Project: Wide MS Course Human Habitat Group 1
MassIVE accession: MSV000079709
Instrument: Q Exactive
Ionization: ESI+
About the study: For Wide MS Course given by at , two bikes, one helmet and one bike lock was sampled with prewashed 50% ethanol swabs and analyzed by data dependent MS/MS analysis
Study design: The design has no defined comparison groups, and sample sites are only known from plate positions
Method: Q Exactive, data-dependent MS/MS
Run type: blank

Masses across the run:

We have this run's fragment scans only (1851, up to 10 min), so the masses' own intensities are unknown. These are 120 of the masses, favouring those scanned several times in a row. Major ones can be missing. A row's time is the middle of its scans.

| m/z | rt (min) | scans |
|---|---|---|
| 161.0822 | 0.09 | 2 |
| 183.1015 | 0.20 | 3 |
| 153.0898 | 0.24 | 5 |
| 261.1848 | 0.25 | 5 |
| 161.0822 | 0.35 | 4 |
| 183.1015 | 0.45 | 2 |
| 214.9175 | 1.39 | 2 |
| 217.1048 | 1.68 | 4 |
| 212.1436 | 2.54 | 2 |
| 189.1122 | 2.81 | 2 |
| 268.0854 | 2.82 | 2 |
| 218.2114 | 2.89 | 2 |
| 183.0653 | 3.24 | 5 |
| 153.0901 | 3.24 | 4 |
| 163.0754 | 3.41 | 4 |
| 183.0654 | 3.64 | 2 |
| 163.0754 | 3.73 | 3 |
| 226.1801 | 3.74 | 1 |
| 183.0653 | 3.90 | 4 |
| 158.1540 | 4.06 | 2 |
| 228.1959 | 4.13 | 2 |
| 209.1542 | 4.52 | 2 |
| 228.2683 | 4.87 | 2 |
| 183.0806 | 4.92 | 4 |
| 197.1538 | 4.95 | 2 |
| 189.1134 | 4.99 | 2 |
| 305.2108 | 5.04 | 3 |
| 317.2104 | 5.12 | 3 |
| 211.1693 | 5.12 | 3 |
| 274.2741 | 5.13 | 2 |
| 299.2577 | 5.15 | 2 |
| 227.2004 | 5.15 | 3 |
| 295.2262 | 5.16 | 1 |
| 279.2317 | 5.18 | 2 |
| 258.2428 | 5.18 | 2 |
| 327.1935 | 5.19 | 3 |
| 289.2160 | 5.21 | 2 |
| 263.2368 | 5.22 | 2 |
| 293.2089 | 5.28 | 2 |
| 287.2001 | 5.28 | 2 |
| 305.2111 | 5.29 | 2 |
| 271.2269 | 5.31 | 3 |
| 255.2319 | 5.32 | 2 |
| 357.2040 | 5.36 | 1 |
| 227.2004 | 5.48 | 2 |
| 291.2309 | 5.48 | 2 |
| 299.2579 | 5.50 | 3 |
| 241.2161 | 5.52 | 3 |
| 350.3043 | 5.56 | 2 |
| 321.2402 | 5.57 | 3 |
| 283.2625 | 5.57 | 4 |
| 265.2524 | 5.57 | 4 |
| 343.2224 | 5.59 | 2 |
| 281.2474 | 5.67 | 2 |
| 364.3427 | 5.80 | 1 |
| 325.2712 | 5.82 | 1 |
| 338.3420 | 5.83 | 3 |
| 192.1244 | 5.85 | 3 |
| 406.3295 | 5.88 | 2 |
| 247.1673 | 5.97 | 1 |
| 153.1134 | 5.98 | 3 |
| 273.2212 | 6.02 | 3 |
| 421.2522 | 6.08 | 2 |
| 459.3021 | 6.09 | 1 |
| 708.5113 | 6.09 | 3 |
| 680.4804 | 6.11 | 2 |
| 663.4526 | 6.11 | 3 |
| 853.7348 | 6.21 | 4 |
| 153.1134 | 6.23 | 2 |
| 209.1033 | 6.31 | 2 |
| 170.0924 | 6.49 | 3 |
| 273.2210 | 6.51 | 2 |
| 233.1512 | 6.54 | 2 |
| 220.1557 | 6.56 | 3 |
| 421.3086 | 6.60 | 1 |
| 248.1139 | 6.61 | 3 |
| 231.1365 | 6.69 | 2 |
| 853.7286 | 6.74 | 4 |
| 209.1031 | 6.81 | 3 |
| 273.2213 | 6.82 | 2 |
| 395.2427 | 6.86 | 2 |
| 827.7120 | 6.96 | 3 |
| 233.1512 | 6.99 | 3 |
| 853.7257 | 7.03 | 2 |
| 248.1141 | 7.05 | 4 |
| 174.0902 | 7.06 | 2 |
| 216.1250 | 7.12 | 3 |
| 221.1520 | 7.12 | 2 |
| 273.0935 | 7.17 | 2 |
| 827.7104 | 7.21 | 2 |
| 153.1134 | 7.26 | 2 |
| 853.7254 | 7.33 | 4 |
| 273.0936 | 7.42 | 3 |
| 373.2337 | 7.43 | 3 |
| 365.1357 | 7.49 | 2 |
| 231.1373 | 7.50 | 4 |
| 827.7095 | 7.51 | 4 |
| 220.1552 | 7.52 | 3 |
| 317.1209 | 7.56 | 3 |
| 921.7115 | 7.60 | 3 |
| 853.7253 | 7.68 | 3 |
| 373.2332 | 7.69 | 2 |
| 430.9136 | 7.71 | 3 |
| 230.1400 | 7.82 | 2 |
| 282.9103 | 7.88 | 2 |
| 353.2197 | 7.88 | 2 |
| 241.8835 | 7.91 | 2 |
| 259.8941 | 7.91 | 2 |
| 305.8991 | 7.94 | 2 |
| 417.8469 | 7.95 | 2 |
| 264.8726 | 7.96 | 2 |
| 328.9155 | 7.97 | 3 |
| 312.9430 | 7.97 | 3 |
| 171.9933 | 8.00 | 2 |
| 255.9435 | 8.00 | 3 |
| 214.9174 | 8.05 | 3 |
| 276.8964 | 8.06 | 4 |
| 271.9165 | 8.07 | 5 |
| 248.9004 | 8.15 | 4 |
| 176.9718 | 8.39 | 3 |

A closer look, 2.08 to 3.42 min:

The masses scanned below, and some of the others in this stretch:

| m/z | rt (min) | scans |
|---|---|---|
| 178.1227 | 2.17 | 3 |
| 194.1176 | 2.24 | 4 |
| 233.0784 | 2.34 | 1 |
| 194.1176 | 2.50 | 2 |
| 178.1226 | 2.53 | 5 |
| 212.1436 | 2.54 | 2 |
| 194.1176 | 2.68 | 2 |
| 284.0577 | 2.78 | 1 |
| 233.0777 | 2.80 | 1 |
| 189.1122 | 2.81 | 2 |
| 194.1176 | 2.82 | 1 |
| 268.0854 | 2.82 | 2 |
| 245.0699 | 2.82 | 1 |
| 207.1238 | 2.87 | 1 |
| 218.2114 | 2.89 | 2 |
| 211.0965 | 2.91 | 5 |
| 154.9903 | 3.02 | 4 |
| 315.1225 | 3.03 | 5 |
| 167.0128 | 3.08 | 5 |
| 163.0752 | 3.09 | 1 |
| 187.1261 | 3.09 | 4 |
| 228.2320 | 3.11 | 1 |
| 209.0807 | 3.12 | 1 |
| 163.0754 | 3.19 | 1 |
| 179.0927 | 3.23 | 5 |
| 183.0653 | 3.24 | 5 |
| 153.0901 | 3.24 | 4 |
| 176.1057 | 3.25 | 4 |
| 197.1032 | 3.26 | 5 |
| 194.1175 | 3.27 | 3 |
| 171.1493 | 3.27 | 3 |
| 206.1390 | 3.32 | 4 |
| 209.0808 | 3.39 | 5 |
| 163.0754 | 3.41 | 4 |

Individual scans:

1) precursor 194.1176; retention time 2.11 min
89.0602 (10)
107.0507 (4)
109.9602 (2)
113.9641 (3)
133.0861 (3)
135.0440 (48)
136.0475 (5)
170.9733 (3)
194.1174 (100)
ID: The ion is C11H16NO2+. Estimated probability 0.99.
Assigned peaks:
  135.0440 = C8H7O2+ (C3H9N lost)
  194.1174 = precursor

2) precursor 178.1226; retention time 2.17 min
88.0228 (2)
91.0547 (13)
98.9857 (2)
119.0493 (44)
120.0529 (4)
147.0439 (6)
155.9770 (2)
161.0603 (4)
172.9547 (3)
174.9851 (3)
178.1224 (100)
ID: The ion is C11H16NO+. Estimated probability 1.00.
Assigned peaks:
  91.0547 = C7H7+ (C4H9NO lost)
  119.0493 = C8H7O+ (C3H9N lost)
  178.1224 = precursor

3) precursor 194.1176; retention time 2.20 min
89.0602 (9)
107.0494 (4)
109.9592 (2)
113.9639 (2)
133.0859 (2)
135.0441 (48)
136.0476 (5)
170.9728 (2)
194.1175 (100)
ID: The ion is C11H16NO2+. Estimated probability 0.99.
Assigned peaks:
  107.0494 = C7H7O+ (C4H9NO lost)
  135.0441 = C8H7O2+ (C3H9N lost)
  194.1175 = precursor

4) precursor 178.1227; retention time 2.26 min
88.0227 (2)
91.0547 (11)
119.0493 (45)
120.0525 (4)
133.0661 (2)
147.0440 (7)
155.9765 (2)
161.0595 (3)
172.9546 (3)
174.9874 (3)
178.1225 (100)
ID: The ion is C11H16NO+. Estimated probability 1.00.
Assigned peaks:
  91.0547 = C7H7+ (C4H9NO lost)
  119.0493 = C8H7O+ (C3H9N lost)
  133.0661 = C9H9O+ (C2H7N lost)
  178.1225 = precursor

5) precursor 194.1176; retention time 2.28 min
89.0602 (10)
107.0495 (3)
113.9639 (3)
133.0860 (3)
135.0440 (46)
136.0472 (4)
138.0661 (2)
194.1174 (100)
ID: The ion is C11H16NO2+. Estimated probability 0.99.
Assigned peaks:
  107.0495 = C7H7O+ (C4H9NO lost)
  135.0440 = C8H7O2+ (C3H9N lost)
  194.1174 = precursor

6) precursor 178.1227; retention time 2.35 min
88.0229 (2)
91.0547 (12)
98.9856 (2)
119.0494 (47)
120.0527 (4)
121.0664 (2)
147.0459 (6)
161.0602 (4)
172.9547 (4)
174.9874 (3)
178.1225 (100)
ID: The ion is C11H16NO+. Estimated probability 1.00.
Assigned peaks:
  91.0547 = C7H7+ (C4H9NO lost)
  119.0494 = C8H7O+ (C3H9N lost)
  178.1225 = precursor

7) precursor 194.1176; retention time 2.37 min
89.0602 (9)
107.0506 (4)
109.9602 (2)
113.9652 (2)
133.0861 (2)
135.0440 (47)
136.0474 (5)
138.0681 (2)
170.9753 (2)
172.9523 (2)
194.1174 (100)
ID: The ion is C11H16NO2+. Estimated probability 0.99.
Assigned peaks:
  135.0440 = C8H7O2+ (C3H9N lost)
  194.1174 = precursor

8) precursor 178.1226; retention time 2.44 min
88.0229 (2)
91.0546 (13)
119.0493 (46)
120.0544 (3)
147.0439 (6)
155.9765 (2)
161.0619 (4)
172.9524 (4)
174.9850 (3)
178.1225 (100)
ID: The ion is C11H16NO+. Estimated probability 1.00.
Assigned peaks:
  91.0546 = C7H7+ (C4H9NO lost)
  119.0493 = C8H7O+ (C3H9N lost)
  178.1225 = precursor

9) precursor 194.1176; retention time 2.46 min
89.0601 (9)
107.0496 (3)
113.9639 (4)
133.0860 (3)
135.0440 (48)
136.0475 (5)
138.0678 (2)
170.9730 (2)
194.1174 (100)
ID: The ion is C11H16NO2+. Estimated probability 0.99.
Assigned peaks:
  107.0496 = C7H7O+ (C4H9NO lost)
  135.0440 = C8H7O2+ (C3H9N lost)
  194.1174 = precursor

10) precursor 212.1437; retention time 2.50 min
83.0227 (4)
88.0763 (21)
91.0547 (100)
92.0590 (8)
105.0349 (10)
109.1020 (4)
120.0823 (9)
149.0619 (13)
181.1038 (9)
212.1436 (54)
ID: The ion is C15H18N+. Estimated probability 0.95. Likely class: Benzene and substituted derivatives.
Assigned peaks:
  91.0547 = C7H7+ (C8H11N lost)
  109.1020 = C8H13+ (C7H5N lost)
  212.1436 = precursor

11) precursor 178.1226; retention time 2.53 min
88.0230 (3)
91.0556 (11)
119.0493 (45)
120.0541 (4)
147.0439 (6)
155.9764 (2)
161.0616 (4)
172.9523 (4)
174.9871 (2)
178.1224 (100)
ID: The ion is C11H16NO+. Estimated probability 1.00.
Assigned peaks:
  119.0493 = C8H7O+ (C3H9N lost)
  178.1224 = precursor

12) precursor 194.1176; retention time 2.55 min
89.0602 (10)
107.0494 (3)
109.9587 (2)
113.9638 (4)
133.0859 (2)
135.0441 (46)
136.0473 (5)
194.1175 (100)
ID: The ion is C11H16NO2+. Estimated probability 0.99.
Assigned peaks:
  107.0494 = C7H7O+ (C4H9NO lost)
  135.0441 = C8H7O2+ (C3H9N lost)
  194.1175 = precursor

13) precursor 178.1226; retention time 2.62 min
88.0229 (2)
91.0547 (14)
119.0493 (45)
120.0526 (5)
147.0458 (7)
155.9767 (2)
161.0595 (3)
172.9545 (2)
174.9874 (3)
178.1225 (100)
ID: The ion is C11H16NO+. Estimated probability 1.00.
Assigned peaks:
  91.0547 = C7H7+ (C4H9NO lost)
  119.0493 = C8H7O+ (C3H9N lost)
  178.1225 = precursor

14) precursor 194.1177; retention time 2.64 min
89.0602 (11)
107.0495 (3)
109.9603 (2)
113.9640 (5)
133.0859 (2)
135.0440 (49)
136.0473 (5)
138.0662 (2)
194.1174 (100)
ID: The ion is C11H16NO2+. Estimated probability 0.99.
Assigned peaks:
  107.0495 = C7H7O+ (C4H9NO lost)
  135.0440 = C8H7O2+ (C3H9N lost)
  194.1174 = precursor

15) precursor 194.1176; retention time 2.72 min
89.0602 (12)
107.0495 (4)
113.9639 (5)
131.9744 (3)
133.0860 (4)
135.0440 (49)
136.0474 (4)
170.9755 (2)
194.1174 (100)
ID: The ion is C11H16NO2+. Estimated probability 0.99.
Assigned peaks:
  107.0495 = C7H7O+ (C4H9NO lost)
  135.0440 = C8H7O2+ (C3H9N lost)
  194.1174 = precursor

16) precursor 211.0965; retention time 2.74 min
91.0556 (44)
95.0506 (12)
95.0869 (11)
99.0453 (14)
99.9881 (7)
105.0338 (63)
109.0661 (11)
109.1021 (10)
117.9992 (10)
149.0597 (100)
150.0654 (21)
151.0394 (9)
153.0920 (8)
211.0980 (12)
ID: Ion C11H15O4+, likely [M+H]+ of C11H14O4; structure open. Estimated probability 0.98.
Assigned peaks:
  99.0453 = C5H7O2+ (C6H8O2 lost)
  105.0338 = C7H5O+ (C4H10O3 lost)
  109.0661 = C7H9O+ (C4H6O3 lost)
  109.1021 = C8H13+ (C3H2O4 lost)
  149.0597 = C9H9O2+ (C2H6O2 lost)
  151.0394 = C8H7O3+ (C3H8O lost)
  153.0920 = C9H13O2+ (C2H2O2 lost)
  211.0980 = precursor
Ranked candidates for C11H14O4 [M+H]+:
  2-(2-Hydroxyethoxy)ethyl benzoate, O=C(OCCOCCO)c1ccccc1: 0.53
  not listed: 0.47

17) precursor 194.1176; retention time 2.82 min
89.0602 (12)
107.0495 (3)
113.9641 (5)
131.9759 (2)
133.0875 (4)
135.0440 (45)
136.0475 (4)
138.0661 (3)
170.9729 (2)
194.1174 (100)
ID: The ion is C11H16NO2+. Estimated probability 0.99.
Assigned peaks:
  107.0495 = C7H7O+ (C4H9NO lost)
  135.0440 = C8H7O2+ (C3H9N lost)
  194.1174 = precursor

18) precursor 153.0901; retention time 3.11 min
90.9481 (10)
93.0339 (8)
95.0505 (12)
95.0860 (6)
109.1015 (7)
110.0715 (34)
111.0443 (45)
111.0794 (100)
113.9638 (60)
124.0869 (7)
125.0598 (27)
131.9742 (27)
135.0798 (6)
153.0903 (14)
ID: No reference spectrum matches. No formula scored well. Precursor loses C2H4 to 125.0598, C2H2O to 111.0794, C3H6 to 111.0443. Fragments with one fitting formula: 125.0598 C7H9O2+, 111.0443 C6H7O2+, 110.0715 C5H8N3+, 109.1015 C8H13+, 95.0860 C7H11+, 93.0339 C6H5O+. Commonly read as 110.0715 (histidine immonium), though other structures fit.

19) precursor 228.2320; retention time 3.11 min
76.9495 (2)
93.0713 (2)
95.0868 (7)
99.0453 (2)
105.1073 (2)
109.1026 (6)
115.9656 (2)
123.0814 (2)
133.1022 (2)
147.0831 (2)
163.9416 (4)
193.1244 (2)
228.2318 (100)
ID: The ion is C14H30NO+. This scan alone may not settle the call.

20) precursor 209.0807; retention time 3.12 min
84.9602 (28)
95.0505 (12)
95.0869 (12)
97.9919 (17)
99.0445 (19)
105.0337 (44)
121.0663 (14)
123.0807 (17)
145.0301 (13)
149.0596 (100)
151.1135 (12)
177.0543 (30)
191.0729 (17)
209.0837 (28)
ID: Ion C11H13O4+, likely [M+H]+ of C11H12O4; structure open. Estimated probability 0.81.
Assigned peaks:
  95.0505 = C6H7O+ (C5H6O3 lost)
  99.0445 = C5H7O2+ (C6H6O2 lost)
  105.0337 = C7H5O+ (C4H8O3 lost)
  123.0807 = C8H11O+ (C3H2O3 lost)
  149.0596 = C9H9O2+ (C2H4O2 lost)
  177.0543 = C10H9O3+ (CH4O lost)
  209.0837 = precursor
Ranked candidates for C11H12O4 [M+H]+:
  methyl 2-methoxy-3-oxo-3-phenylpropanoate, COC(=O)C(OC)C(=O)c1ccccc1: 0.07
  3,3-dimethoxy-1-phenylpropane-1,2-dione, COC(OC)C(=O)C(=O)c1ccccc1: 0.04
  not listed: 0.89

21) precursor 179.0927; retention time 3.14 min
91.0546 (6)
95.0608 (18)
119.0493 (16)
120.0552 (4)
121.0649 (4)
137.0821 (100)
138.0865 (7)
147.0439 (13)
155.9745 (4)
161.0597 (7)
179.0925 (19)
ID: Best ion formula, uncertain: C8H11N4O+. Estimated probability 0.80.
Assigned peaks:
  95.0608 = C5H7N2+ (C3H4N2O lost)
  137.0821 = C6H9N4+ (C2H2O lost)
  147.0439 = C7H5N3O+•
  179.0925 = precursor

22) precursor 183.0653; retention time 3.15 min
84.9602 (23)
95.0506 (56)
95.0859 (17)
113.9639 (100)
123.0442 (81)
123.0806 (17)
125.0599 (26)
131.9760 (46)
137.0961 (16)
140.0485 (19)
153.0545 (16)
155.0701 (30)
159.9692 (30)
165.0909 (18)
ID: Ion C9H11O4+, likely [M+H]+ of C9H10O4; structure open.

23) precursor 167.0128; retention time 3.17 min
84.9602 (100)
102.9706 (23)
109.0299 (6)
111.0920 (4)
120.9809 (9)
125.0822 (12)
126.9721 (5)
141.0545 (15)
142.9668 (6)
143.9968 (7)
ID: Reads as inorganic or metal-containing ion. Estimated probability 0.80.

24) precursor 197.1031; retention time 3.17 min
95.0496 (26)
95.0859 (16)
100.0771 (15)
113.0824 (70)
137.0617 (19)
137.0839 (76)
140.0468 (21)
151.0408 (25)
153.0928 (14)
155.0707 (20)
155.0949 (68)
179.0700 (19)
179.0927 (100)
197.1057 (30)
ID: Ion C8H13N4O2+, likely [M+H]+ of C8H12N4O2; structure open.

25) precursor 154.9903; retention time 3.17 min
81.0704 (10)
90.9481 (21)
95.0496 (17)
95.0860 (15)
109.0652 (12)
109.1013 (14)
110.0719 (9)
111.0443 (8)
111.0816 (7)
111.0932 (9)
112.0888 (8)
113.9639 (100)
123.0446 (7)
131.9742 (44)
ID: Reads as iron adduct ion (FeC4H7N2O+). Estimated probability 0.92.

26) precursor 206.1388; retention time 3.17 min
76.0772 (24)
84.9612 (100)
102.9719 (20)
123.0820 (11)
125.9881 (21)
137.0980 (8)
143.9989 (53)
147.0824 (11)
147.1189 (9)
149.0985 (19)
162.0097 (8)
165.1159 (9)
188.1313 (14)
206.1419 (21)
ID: Best ion formula, uncertain: C9H20NO4+. This spectrum alone may not be enough to confirm it. Much of the strong signal is not assigned to this ion.

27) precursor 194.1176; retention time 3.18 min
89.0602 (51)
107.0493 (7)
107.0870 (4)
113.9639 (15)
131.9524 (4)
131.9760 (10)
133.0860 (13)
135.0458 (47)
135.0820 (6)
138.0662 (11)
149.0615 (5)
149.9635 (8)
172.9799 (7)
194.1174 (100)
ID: The ion is C11H16NO2+. This scan alone may not settle the call.

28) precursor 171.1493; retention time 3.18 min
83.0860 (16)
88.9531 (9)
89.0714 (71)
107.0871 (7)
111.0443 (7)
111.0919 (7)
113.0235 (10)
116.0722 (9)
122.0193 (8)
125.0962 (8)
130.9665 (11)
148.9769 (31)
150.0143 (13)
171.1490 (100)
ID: Ion C9H19N2O+, likely [M+H]+ of C9H18N2O; structure open. Estimated probability 0.88.
Assigned peaks:
  83.0860 = C6H11+ (C3H8N2O lost)
  89.0714 = C3H9N2O+ (C6H10 lost)
  111.0919 = C6H11N2+ (C3H8O lost)
  125.0962 = C8H13O+ (CH6N2 lost)
  171.1490 = precursor
Ranked candidates for C9H18N2O [M+H]+:
  1-Cyclohexyl-3-ethylurea, CCNC(=O)NC1CCCCC1: 0.12
  not listed: 0.88

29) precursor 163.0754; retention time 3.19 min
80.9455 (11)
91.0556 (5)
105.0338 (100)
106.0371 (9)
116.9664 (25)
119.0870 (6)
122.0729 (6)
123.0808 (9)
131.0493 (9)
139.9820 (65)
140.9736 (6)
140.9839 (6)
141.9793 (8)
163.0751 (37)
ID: The ion is C10H11O2+.

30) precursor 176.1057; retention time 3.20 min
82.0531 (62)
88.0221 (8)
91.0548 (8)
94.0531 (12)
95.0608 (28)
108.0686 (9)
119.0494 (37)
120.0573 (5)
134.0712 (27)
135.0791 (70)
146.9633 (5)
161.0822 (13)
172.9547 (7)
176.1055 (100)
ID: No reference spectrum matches. No formula scored well. Fragments with one fitting formula: 91.0548 C7H7+.

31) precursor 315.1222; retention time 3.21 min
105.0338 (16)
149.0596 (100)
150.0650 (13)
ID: Likely Diethylene glycol dibenzoate, O=C(OCCOCCOC(=O)c1ccccc1)c1ccccc1 or a close isomer (C18H18O5, [M+H]+). Estimated probability 0.89.
Assigned peaks:
  105.0338 = C7H5O+
  149.0596 = C9H9O2+ (C9H10O3 lost)
Ranked candidates for C18H18O5 [M+H]+:
  Diethylene glycol dibenzoate, O=C(OCCOCCOC(=O)c1ccccc1)c1ccccc1: 0.42
  not listed: 0.58

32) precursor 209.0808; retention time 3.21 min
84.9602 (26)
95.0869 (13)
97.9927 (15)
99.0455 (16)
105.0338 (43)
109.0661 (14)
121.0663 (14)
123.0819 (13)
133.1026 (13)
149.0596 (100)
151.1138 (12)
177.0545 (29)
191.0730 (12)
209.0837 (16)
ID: Ion C11H13O4+, likely [M+H]+ of C11H12O4; structure open. Estimated probability 0.81.
Assigned peaks:
  105.0338 = C7H5O+ (C4H8O3 lost)
  109.0661 = C7H9O+ (C4H4O3 lost)
  123.0819 = C8H11O+ (C3H2O3 lost)
  149.0596 = C9H9O2+ (C2H4O2 lost)
  177.0545 = C10H9O3+ (CH4O lost)
  209.0837 = precursor
Ranked candidates for C11H12O4 [M+H]+:
  methyl 2-methoxy-3-oxo-3-phenylpropanoate, COC(=O)C(OC)C(=O)c1ccccc1: 0.07
  3,3-dimethoxy-1-phenylpropane-1,2-dione, COC(OC)C(=O)C(=O)c1ccccc1: 0.04
  not listed: 0.89

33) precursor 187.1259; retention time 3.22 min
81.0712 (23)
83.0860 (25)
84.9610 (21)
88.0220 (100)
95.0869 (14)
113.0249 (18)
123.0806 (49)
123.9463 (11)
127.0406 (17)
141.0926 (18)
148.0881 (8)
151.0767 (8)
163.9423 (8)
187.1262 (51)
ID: Best ion formula, uncertain: C9H19N2S+. This spectrum alone may not be enough to confirm it.

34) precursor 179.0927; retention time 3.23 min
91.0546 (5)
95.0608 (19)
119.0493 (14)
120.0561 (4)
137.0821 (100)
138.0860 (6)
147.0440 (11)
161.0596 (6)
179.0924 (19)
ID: Best ion formula, uncertain: C8H11N4O+. Estimated probability 0.80.
Assigned peaks:
  95.0608 = C5H7N2+ (C3H4N2O lost)
  120.0561 = C6H6N3+ (C2H5NO lost)
  137.0821 = C6H9N4+ (C2H2O lost)
  147.0440 = C7H5N3O+•
  179.0924 = precursor

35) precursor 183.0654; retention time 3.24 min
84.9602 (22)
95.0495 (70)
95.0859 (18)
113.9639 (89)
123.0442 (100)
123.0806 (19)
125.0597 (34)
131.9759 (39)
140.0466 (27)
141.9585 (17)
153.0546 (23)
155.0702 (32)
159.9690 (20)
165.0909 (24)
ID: Tentatively Syringaldehyde, COc1cc(C=O)cc(OC)c1O or a related isomer (C9H10O4, [M+H]+). Estimated probability 0.54.
Assigned peaks:
  95.0495 = C6H7O+ (C3H4O3 lost)
  95.0859 = C7H11+ (C2O4 lost)
  123.0442 = C7H7O2+ (C2H4O2 lost)
  125.0597 = C7H9O2+ (C2H2O2 lost)
  140.0466 = C7H8O3+•
  153.0546 = C8H9O3+ (CH2O lost)
  155.0702 = C8H11O3+ (CO lost)
Ranked candidates for C9H10O4 [M+H]+:
  Syringaldehyde, COc1cc(C=O)cc(OC)c1O: 0.19
  not listed: 0.81

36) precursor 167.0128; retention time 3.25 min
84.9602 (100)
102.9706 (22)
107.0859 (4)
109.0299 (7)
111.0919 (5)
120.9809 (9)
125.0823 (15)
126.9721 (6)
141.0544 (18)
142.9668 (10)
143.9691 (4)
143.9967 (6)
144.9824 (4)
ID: Reads as inorganic or metal-containing ion. This scan alone may not settle the call. Estimated probability 0.78.

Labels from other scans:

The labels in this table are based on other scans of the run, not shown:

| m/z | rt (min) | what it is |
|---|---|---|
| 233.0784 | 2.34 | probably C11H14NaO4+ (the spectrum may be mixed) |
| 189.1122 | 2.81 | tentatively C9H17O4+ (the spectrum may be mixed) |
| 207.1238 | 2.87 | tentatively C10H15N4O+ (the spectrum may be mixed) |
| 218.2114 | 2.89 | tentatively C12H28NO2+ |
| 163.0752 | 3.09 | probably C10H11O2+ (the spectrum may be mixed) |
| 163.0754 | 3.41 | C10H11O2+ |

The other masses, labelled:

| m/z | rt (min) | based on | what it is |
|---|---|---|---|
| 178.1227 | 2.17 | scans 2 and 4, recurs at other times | C11H16NO+ (perhaps background, or a peak's tail) |
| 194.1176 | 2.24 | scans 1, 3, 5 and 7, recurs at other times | C11H16NO2+ (perhaps background, or a peak's tail) |
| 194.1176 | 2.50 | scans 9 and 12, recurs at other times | C11H16NO2+ (perhaps background, or a peak's tail) |
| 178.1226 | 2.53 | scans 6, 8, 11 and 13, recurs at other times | C11H16NO+ (perhaps background, or a peak's tail) |
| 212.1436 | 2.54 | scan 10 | C15H18N+ |
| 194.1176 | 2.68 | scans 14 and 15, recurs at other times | C11H16NO2+ (perhaps background, or a peak's tail) |
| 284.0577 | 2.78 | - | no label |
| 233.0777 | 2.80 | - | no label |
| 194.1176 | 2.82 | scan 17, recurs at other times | C11H16NO2+ (perhaps background, or a peak's tail) |
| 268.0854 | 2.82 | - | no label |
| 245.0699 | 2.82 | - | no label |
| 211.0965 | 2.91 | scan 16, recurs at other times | probably C11H14O4 [M+H]+ (perhaps background, or a peak's tail) |
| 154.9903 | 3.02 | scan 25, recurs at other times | probably an iron adduct ion (perhaps background, or a peak's tail) |
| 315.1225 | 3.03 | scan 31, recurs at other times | likely Diethylene glycol dibenzoate or an isomer, C18H18O5 [M+H]+, usually a lab contaminant (perhaps background, or a peak's tail) |
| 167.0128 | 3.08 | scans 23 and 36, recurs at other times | probably an inorganic or metal-containing ion (perhaps background, or a peak's tail) |
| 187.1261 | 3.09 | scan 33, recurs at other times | tentatively C9H19N2S+ (perhaps background, or a peak's tail) |
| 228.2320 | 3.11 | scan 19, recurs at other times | probably C14H30NO+ (perhaps background, or a peak's tail) |
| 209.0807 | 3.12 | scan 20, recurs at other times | probably C11H12O4 [M+H]+ (perhaps background, or a peak's tail) |
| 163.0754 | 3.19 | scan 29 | probably C10H11O2+ |
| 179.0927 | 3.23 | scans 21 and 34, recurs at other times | tentatively C8H11N4O+ (perhaps background, or a peak's tail) |
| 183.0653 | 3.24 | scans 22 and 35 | tentatively Syringaldehyde or an isomer, C9H10O4 [M+H]+ |
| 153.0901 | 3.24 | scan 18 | no label |
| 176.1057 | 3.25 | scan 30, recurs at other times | no label (perhaps background, or a peak's tail) |
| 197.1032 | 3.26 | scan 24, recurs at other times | probably C8H12N4O2 [M+H]+ (perhaps background, or a peak's tail) |
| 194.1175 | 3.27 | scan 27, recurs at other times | probably C11H16NO2+ (perhaps background, or a peak's tail) |
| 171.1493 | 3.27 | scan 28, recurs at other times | probably C9H18N2O [M+H]+ (perhaps background, or a peak's tail) |
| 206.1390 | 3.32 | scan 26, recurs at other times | tentatively C9H20NO4+ (the spectrum may be mixed) (perhaps background, or a peak's tail) |
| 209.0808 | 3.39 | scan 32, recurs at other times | probably C11H12O4 [M+H]+ (perhaps background, or a peak's tail) |